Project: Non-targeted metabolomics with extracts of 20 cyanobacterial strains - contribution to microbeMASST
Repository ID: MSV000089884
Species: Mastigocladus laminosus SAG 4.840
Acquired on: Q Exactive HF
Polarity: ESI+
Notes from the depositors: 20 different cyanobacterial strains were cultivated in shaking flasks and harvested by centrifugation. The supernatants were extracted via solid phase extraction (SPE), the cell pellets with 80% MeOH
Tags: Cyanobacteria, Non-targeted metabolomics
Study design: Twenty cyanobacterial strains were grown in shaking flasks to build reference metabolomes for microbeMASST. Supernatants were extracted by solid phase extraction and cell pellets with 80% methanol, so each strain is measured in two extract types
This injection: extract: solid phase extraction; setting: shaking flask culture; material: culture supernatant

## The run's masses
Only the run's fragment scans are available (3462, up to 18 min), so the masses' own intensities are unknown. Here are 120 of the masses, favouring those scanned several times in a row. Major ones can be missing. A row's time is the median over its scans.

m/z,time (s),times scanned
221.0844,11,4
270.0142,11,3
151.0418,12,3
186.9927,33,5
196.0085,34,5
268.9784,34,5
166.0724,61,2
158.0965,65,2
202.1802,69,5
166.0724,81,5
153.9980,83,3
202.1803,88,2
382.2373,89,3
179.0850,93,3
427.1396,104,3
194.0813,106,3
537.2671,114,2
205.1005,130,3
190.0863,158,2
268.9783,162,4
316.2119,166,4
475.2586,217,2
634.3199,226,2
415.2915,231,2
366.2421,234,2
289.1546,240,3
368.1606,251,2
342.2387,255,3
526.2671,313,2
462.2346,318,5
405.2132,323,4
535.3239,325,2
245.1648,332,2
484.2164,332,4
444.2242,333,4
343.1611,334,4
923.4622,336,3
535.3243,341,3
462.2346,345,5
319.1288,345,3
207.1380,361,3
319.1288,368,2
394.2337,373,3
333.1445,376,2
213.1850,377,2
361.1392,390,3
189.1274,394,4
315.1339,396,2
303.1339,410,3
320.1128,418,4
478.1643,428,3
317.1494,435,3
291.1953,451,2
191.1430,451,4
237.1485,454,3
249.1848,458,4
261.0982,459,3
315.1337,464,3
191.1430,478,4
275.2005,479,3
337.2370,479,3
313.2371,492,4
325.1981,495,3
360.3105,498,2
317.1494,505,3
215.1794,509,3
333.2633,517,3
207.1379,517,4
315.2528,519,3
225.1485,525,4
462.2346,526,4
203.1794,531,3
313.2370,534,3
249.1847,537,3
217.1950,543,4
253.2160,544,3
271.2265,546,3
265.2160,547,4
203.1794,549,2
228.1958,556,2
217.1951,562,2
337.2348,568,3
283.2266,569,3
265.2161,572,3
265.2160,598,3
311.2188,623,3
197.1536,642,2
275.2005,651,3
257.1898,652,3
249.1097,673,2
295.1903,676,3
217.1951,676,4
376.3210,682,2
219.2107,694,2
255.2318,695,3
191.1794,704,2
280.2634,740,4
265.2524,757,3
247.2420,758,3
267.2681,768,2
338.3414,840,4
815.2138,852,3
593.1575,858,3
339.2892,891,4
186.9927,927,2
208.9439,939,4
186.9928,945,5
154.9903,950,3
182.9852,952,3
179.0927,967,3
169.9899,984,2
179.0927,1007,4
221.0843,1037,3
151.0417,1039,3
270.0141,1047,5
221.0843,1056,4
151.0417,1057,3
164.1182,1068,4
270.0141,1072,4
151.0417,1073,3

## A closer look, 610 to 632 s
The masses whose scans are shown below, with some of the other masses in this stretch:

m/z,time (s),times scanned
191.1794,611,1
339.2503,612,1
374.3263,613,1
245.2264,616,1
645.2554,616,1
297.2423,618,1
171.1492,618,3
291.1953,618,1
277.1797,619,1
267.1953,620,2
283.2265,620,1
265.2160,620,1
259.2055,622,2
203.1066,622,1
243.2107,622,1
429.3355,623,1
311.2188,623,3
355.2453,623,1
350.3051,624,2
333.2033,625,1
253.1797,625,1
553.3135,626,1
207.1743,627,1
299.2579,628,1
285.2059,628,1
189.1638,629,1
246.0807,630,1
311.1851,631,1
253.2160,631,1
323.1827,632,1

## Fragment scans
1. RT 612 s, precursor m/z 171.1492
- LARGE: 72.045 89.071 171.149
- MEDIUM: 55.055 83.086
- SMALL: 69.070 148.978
Likely formula C9H18N2O ([M+H]+, ion C9H19N2O+).
Ranked candidates for C9H18N2O [M+H]+: 3-Cyclohexyl-1,1-dimethylurea, CN(C)C(=O)NC1CCCCC1, p=0.28; none of these, p=0.72
Annotated peaks: 171.149: C9H19N2O+ (precursor); 89.071: C3H9N2O+; 83.086: C6H11+; 72.045: C3H6NO+; 69.070: C5H9+; 55.055: C4H7+

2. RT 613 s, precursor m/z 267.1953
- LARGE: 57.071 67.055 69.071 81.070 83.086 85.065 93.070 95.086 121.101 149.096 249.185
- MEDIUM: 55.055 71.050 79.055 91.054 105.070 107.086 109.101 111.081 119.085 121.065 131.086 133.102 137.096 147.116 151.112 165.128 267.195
Ion formula C16H27O3+; adduct and structure open.
Annotated peaks: 267.195: C16H27O3+ (precursor); 249.185: C16H25O2+; 165.128: C11H17O+; 151.112: C10H15O+; 149.096: C10H13O+; 147.116: C11H15+; 137.096: C9H13O+; 133.102: C10H13+; 131.086: C10H11+; 121.101: C9H13+; 121.065: C8H9O+; 119.085: C9H11+; 111.081: C7H11O+; 109.101: C8H13+; 107.086: C8H11+; 105.070: C8H9+; 95.086: C7H11+; 93.070: C7H9+; 91.054: C7H7+; 85.065: C5H9O+; 83.086: C6H11+; 81.070: C6H9+; 79.055: C6H7+; 71.050: C4H7O+; 69.071: C5H9+; 67.055: C5H7+; 57.071: C4H9+; 55.055: C4H7+

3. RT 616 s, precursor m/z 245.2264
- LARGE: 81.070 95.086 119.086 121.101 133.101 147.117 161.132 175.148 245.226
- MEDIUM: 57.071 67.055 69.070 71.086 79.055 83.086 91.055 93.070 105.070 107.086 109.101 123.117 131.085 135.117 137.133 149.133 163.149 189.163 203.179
Ion formula C18H29+; adduct and structure open.
Annotated peaks: 245.226: C18H29+ (precursor); 203.179: C15H23+; 175.148: C13H19+; 163.149: C12H19+; 161.132: C12H17+; 149.133: C11H17+; 147.117: C11H15+; 137.133: C10H17+; 135.117: C10H15+; 133.101: C10H13+; 131.085: C10H11+; 123.117: C9H15+; 121.101: C9H13+; 119.086: C9H11+; 109.101: C8H13+; 107.086: C8H11+; 105.070: C8H9+; 95.086: C7H11+; 93.070: C7H9+; 91.055: C7H7+; 83.086: C6H11+; 81.070: C6H9+; 79.055: C6H7+; 71.086: C5H11+; 69.070: C5H9+; 67.055: C5H7+; 57.071: C4H9+

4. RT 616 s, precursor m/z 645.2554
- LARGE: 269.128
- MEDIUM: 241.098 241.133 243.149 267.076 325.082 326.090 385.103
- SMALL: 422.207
Likely formula C34H36N4O9 ([M+H]+, ion C34H37N4O9+). Likely class: Tetrapyrroles and derivatives.
Annotated peaks: 385.103: C19H17N2O7+; 269.128: C16H17N2O2+; 267.076: C15H11N2O3+; 241.098: C14H13N2O2+

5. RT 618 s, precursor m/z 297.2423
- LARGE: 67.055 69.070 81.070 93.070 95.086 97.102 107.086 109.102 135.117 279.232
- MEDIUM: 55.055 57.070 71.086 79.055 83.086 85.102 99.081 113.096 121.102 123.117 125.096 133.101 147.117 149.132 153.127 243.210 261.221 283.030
Tentatively the lipid FA 18:1;O2 (C18H34O4, [M+H-H2O]+).
Annotated peaks: 279.232: C18H31O2+; 261.221: C18H29O+; 153.127: C10H17O+; 149.132: C11H17+; 147.117: C11H15+; 135.117: C10H15+; 133.101: C10H13+; 125.096: C8H13O+; 123.117: C9H15+; 121.102: C9H13+; 113.096: C7H13O+; 109.102: C8H13+; 107.086: C8H11+; 99.081: C6H11O+; 97.102: C7H13+; 95.086: C7H11+; 93.070: C7H9+; 85.102: C6H13+; 83.086: C6H11+; 81.070: C6H9+; 79.055: C6H7+; 71.086: C5H11+; 69.070: C5H9+; 67.055: C5H7+; 57.070: C4H9+; 55.055: C4H7+

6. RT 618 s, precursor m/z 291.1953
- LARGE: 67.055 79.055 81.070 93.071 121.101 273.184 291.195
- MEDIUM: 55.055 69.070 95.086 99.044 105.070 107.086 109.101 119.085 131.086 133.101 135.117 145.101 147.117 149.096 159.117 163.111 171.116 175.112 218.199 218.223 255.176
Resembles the [M+H-H2O]+ spectrum of FA 18:3;O (m/z 277.2162); the precursor differs by +O -H2. Ion formula C18H27O3+. Probably CH2 oxidized to a carbonyl; the site is not known. The formula is firmer than the structure.
Annotated peaks: 291.195: C18H27O3+ (precursor); 255.176: C18H23O+; 175.112: C12H15O+; 159.117: C12H15+; 149.096: C10H13O+; 147.117: C11H15+; 145.101: C11H13+; 135.117: C10H15+; 133.101: C10H13+; 131.086: C10H11+; 121.101: C9H13+; 119.085: C9H11+; 109.101: C8H13+; 107.086: C8H11+; 105.070: C8H9+; 99.044: C5H7O2+; 95.086: C7H11+; 93.071: C7H9+; 81.070: C6H9+; 79.055: C6H7+; 69.070: C5H9+; 67.055: C5H7+; 55.055: C4H7+

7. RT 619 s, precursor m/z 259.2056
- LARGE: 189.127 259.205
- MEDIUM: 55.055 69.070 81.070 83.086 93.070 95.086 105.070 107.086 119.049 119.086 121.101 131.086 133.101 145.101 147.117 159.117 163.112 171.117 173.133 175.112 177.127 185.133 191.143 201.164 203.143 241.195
Ion formula C18H27O+; adduct and structure open.
Annotated peaks: 259.205: C18H27O+ (precursor); 241.195: C18H25+; 203.143: C14H19O+; 201.164: C15H21+; 191.143: C13H19O+; 189.127: C13H17O+; 185.133: C14H17+; 177.127: C12H17O+; 175.112: C12H15O+; 173.133: C13H17+; 171.117: C13H15+; 163.112: C11H15O+; 159.117: C12H15+; 147.117: C11H15+; 145.101: C11H13+; 133.101: C10H13+; 131.086: C10H11+; 121.101: C9H13+; 119.086: C9H11+; 119.049: C8H7O+; 107.086: C8H11+; 105.070: C8H9+; 95.086: C7H11+; 93.070: C7H9+; 83.086: C6H11+; 81.070: C6H9+; 69.070: C5H9+; 55.055: C4H7+

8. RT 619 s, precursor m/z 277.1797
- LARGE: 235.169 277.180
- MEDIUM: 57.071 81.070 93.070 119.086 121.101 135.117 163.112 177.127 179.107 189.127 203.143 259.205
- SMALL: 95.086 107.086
Ion formula C17H25O3+; adduct and structure open.
Annotated peaks: 277.180: C17H25O3+ (precursor); 235.169: C15H23O2+; 203.143: C14H19O+; 189.127: C13H17O+; 179.107: C11H15O2+; 177.127: C12H17O+; 163.112: C11H15O+; 135.117: C10H15+; 121.101: C9H13+; 119.086: C9H11+; 107.086: C8H11+; 95.086: C7H11+; 93.070: C7H9+; 81.070: C6H9+; 57.071: C4H9+

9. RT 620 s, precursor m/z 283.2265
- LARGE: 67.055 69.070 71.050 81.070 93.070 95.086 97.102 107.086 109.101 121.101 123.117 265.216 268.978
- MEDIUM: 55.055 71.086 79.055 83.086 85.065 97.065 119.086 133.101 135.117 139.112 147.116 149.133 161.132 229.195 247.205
Level 3: related to FA 18:2;O, with -CH2 (-14.0157 Da). Formula C17H30O3, [M+H]+. Suggests one CH2 fewer (demethylated form or lower homolog). The scaffold is a hypothesis.
Annotated peaks: 265.216: C17H29O2+; 247.205: C17H27O+; 229.195: C17H25+; 149.133: C11H17+; 147.116: C11H15+; 139.112: C9H15O+; 135.117: C10H15+; 133.101: C10H13+; 123.117: C9H15+; 121.101: C9H13+; 119.086: C9H11+; 109.101: C8H13+; 107.086: C8H11+; 97.102: C7H13+; 97.065: C6H9O+; 95.086: C7H11+; 93.070: C7H9+; 85.065: C5H9O+; 83.086: C6H11+; 81.070: C6H9+; 79.055: C6H7+; 71.086: C5H11+; 71.050: C4H7O+; 69.070: C5H9+; 67.055: C5H7+; 55.055: C4H7+

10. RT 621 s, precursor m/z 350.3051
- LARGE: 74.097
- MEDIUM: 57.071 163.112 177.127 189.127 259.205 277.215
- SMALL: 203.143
Likely formula C22H39NO2 ([M+H]+, ion C22H40NO2+).
Annotated peaks: 189.127: C13H17O+; 177.127: C12H17O+; 163.112: C11H15O+; 74.097: C4H12N+; 57.071: C4H9+

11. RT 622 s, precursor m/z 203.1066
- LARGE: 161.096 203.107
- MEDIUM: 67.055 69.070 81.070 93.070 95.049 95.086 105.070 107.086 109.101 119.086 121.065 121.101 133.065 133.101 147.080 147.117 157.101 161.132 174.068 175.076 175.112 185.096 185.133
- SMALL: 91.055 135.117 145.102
Ion formula C13H15O2+; adduct and structure open.
Annotated peaks: 203.107: C13H15O2+ (precursor); 185.096: C13H13O+; 175.112: C12H15O+; 175.076: C11H11O2+; 174.068: C11H10O2+•; 161.096: C11H13O+; 157.101: C12H13+; 147.117: C11H15+; 147.080: C10H11O+; 145.102: C11H13+; 133.101: C10H13+; 133.065: C9H9O+; 121.101: C9H13+; 121.065: C8H9O+; 119.086: C9H11+; 107.086: C8H11+; 105.070: C8H9+; 95.086: C7H11+; 95.049: C6H7O+; 93.070: C7H9+; 91.055: C7H7+; 81.070: C6H9+; 69.070: C5H9+; 67.055: C5H7+

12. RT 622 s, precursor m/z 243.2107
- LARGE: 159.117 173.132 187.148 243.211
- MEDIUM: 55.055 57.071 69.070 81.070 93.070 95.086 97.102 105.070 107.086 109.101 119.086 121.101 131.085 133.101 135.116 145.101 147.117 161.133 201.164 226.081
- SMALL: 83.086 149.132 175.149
Ion formula C18H27+; adduct and structure open.
Ranked candidates: CC(=CCO)C1=CC2=C(CCCC1)CCCC2(C)C as [M+H-H2O]+, p=0.06; CC1=CCC2(O)C(C)(C)C3CC1C2(C)CC3=C(C)C as [M+H-H2O]+, p=0.04; C=C1C=C2CCC3CCCC2(C3C)C2C1C2(C)C as [M+H]+, p=0.03; none of these, p=0.87
Annotated peaks: 243.211: C18H27+ (precursor); 201.164: C15H21+; 187.148: C14H19+; 175.149: C13H19+; 173.132: C13H17+; 161.133: C12H17+; 159.117: C12H15+; 149.132: C11H17+; 147.117: C11H15+; 145.101: C11H13+; 135.116: C10H15+; 133.101: C10H13+; 131.085: C10H11+; 121.101: C9H13+; 119.086: C9H11+; 109.101: C8H13+; 107.086: C8H11+; 105.070: C8H9+; 97.102: C7H13+; 95.086: C7H11+; 93.070: C7H9+; 83.086: C6H11+; 81.070: C6H9+; 69.070: C5H9+; 57.071: C4H9+; 55.055: C4H7+

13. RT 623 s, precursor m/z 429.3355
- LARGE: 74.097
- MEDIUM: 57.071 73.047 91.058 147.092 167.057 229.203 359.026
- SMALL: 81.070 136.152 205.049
Fragments with one fitting formula: 167.057 C6H7N4O2+, 147.092 C9H11N2+, 74.097 C4H12N+. No confident formula. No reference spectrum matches.

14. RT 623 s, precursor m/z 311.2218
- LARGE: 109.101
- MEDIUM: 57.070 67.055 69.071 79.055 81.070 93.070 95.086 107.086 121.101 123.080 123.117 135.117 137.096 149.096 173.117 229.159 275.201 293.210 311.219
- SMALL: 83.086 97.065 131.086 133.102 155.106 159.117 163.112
Ion formula C18H31O4+; adduct and structure open.
Annotated peaks: 311.219: C18H31O4+ (precursor); 275.201: C18H27O2+; 229.159: C16H21O+; 173.117: C9H17O3+; 163.112: C11H15O+; 159.117: C12H15+; 155.106: C9H15O2+; 149.096: C10H13O+; 137.096: C9H13O+; 135.117: C10H15+; 133.102: C10H13+; 131.086: C10H11+; 123.117: C9H15+; 123.080: C8H11O+; 121.101: C9H13+; 109.101: C8H13+; 107.086: C8H11+; 97.065: C6H9O+; 95.086: C7H11+; 93.070: C7H9+; 83.086: C6H11+; 81.070: C6H9+; 79.055: C6H7+; 69.071: C5H9+; 67.055: C5H7+; 57.070: C4H9+

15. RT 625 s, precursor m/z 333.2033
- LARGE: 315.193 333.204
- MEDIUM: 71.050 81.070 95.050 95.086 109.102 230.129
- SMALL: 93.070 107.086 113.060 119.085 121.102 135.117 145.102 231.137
Ion formula C18H30NaO4+; adduct and structure open. Another ion of the same compound would help confirm this.
Annotated peaks: 333.204: C18H30NaO4+ (precursor); 315.193: C18H28NaO3+; 145.102: C11H13+; 135.117: C10H15+; 121.102: C9H13+; 119.085: C9H11+; 113.060: C6H9O2+; 109.102: C8H13+; 107.086: C8H11+; 95.086: C7H11+; 95.050: C6H7O+; 93.070: C7H9+; 81.070: C6H9+; 71.050: C4H7O+

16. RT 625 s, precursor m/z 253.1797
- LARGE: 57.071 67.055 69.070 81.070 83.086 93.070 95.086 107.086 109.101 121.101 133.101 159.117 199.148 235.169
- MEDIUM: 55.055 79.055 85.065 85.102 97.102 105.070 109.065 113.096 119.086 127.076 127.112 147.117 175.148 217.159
Likely formula C15H24O3 ([M+H]+, ion C15H25O3+).
Ranked candidates for C15H24O3 [M+H]+: tricinonoic acid, C=C(C=CC(CCC(C)=O)C(C)C)CCC(=O)O, p=0.15; 7-methylidene-10-oxo-4-propan-2-ylundec-5-enoic acid, C=C(C=CC(CCC(=O)O)C(C)C)CCC(C)=O, p=0.08; none of these, p=0.77
Annotated peaks: 235.169: C15H23O2+; 217.159: C15H21O+; 199.148: C15H19+; 175.148: C13H19+; 159.117: C12H15+; 147.117: C11H15+; 133.101: C10H13+; 127.112: C8H15O+; 127.076: C7H11O2+; 121.101: C9H13+; 119.086: C9H11+; 113.096: C7H13O+; 109.101: C8H13+; 109.065: C7H9O+; 107.086: C8H11+; 105.070: C8H9+; 97.102: C7H13+; 95.086: C7H11+; 93.070: C7H9+; 85.102: C6H13+; 85.065: C5H9O+; 83.086: C6H11+; 81.070: C6H9+; 79.055: C6H7+; 69.070: C5H9+; 67.055: C5H7+; 57.071: C4H9+; 55.055: C4H7+

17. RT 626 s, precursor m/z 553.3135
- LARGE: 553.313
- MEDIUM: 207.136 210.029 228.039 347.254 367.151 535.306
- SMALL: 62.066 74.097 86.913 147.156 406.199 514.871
Tentative formulas, best first: C32H40F3N4O+, score 0.78. The first would be C32H39F3N4O as [M+H]+. Under C32H40F3N4O+: fragment formulas: 535.306 C32H38F3N4+, 406.199 C26H26F2NO+, 228.039 C9H5F3N3O+, 207.136 C11H18F3+, 74.097 C4H12N+. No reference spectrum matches.

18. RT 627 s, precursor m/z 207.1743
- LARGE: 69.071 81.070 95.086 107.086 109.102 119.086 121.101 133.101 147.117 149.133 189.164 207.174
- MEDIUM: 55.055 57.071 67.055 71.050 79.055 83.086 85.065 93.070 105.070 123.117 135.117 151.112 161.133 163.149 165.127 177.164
Ion formula C14H23O+; adduct and structure open.
Annotated peaks: 207.174: C14H23O+ (precursor); 189.164: C14H21+; 177.164: C13H21+; 165.127: C11H17O+; 163.149: C12H19+; 161.133: C12H17+; 151.112: C10H15O+; 149.133: C11H17+; 147.117: C11H15+; 135.117: C10H15+; 133.101: C10H13+; 123.117: C9H15+; 121.101: C9H13+; 119.086: C9H11+; 109.102: C8H13+; 107.086: C8H11+; 105.070: C8H9+; 95.086: C7H11+; 93.070: C7H9+; 85.065: C5H9O+; 83.086: C6H11+; 81.070: C6H9+; 79.055: C6H7+; 71.050: C4H7O+; 69.071: C5H9+; 67.055: C5H7+; 57.071: C4H9+; 55.055: C4H7+

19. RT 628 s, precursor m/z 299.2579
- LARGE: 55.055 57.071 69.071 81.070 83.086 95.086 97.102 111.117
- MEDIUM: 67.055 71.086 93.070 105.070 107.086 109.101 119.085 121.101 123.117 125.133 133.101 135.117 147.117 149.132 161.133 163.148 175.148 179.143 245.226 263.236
Ion formula C18H35O3+; adduct and structure open.
Annotated peaks: 245.226: C18H29+; 163.148: C12H19+; 161.133: C12H17+; 149.132: C11H17+; 147.117: C11H15+; 135.117: C10H15+; 133.101: C10H13+; 125.133: C9H17+; 123.117: C9H15+; 121.101: C9H13+; 119.085: C9H11+; 111.117: C8H15+; 109.101: C8H13+; 107.086: C8H11+; 105.070: C8H9+; 97.102: C7H13+; 95.086: C7H11+; 93.070: C7H9+; 83.086: C6H11+; 81.070: C6H9+; 71.086: C5H11+; 69.071: C5H9+; 67.055: C5H7+; 57.071: C4H9+; 55.055: C4H7+

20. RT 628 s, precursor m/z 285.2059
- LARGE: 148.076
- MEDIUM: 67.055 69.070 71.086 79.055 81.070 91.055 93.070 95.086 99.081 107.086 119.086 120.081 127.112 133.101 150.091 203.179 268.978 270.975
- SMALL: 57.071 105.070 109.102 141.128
Fragments with one fitting formula: 127.112 C8H15O+, 120.081 C8H10N+, 107.086 C8H11+, 99.081 C6H11O+, 95.086 C7H11+, 93.070 C7H9+, 81.070 C6H9+, 79.055 C6H7+, 71.086 C5H11+, 69.070 C5H9+. No confident formula. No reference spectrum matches.

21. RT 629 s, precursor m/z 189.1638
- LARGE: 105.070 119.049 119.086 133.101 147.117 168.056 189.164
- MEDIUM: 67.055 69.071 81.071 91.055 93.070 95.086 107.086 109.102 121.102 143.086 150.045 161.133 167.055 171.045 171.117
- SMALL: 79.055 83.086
Ion formula C14H21+; adduct and structure open.
Annotated peaks: 189.164: C14H21+ (precursor); 161.133: C12H17+; 147.117: C11H15+; 133.101: C10H13+; 121.102: C9H13+; 119.086: C9H11+; 109.102: C8H13+; 107.086: C8H11+; 105.070: C8H9+; 95.086: C7H11+; 93.070: C7H9+; 91.055: C7H7+; 83.086: C6H11+; 81.071: C6H9+; 79.055: C6H7+; 69.071: C5H9+; 67.055: C5H7+

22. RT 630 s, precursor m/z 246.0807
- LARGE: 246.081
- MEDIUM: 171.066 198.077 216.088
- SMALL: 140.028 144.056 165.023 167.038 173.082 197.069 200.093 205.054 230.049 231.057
Likely formula C11H11N5S ([M+H]+, ion C11H12N5S+).
Annotated peaks: 246.081: C11H12N5S+ (precursor); 231.057: C10H9N5S+•; 205.054: C9H9N4S+; 200.093: C10H10N5+; 198.077: C10H8N5+; 173.082: C9H9N4+; 171.066: C9H7N4+; 167.038: C6H7N4S+; 165.023: C6H5N4S+; 144.056: C8H6N3+; 140.028: C5H6N3S+

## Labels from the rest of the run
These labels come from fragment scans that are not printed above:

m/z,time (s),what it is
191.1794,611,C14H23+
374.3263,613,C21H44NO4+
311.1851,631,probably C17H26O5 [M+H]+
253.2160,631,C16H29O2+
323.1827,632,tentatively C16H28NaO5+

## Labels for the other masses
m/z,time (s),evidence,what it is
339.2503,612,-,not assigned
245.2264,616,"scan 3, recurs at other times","C18H29+ (perhaps background, or a peak's tail)"
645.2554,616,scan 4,probably C34H36N4O9 [M+H]+
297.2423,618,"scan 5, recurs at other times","tentatively FA 18:1;O2, C18H34O4 [M+H-H2O]+ (perhaps background, or a peak's tail)"
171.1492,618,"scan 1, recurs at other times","probably C9H18N2O [M+H]+ (perhaps background, or a peak's tail)"
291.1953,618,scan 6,C18H27O3+
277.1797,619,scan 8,C17H25O3+
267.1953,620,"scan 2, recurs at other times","C16H27O3+ (perhaps background, or a peak's tail)"
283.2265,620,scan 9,probably C17H30O3 [M+H]+
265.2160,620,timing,probably [M+H-H2O]+ of the molecule that gives 283.2265 (C17H30O3)
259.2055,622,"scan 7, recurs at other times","C18H27O+ (perhaps background, or a peak's tail)"
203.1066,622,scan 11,C13H15O2+
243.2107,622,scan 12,C18H27+
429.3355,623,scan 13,not assigned
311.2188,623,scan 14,C18H31O4+
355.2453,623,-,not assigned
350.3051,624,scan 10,probably C22H39NO2 [M+H]+
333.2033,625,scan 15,probably C18H30NaO4+
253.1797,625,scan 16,probably C15H24O3 [M+H]+
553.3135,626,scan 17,not assigned
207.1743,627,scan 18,C14H23O+
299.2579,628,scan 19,C18H35O3+
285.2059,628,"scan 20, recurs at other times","not assigned (perhaps background, or a peak's tail)"
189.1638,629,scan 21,C14H21+
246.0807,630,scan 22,probably C11H11N5S [M+H]+

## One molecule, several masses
- At 620 s, 2 masses probably come from one molecule, C17H30O3: 283.2265 [M+H]+ and 265.2160 [M+H-H2O]+.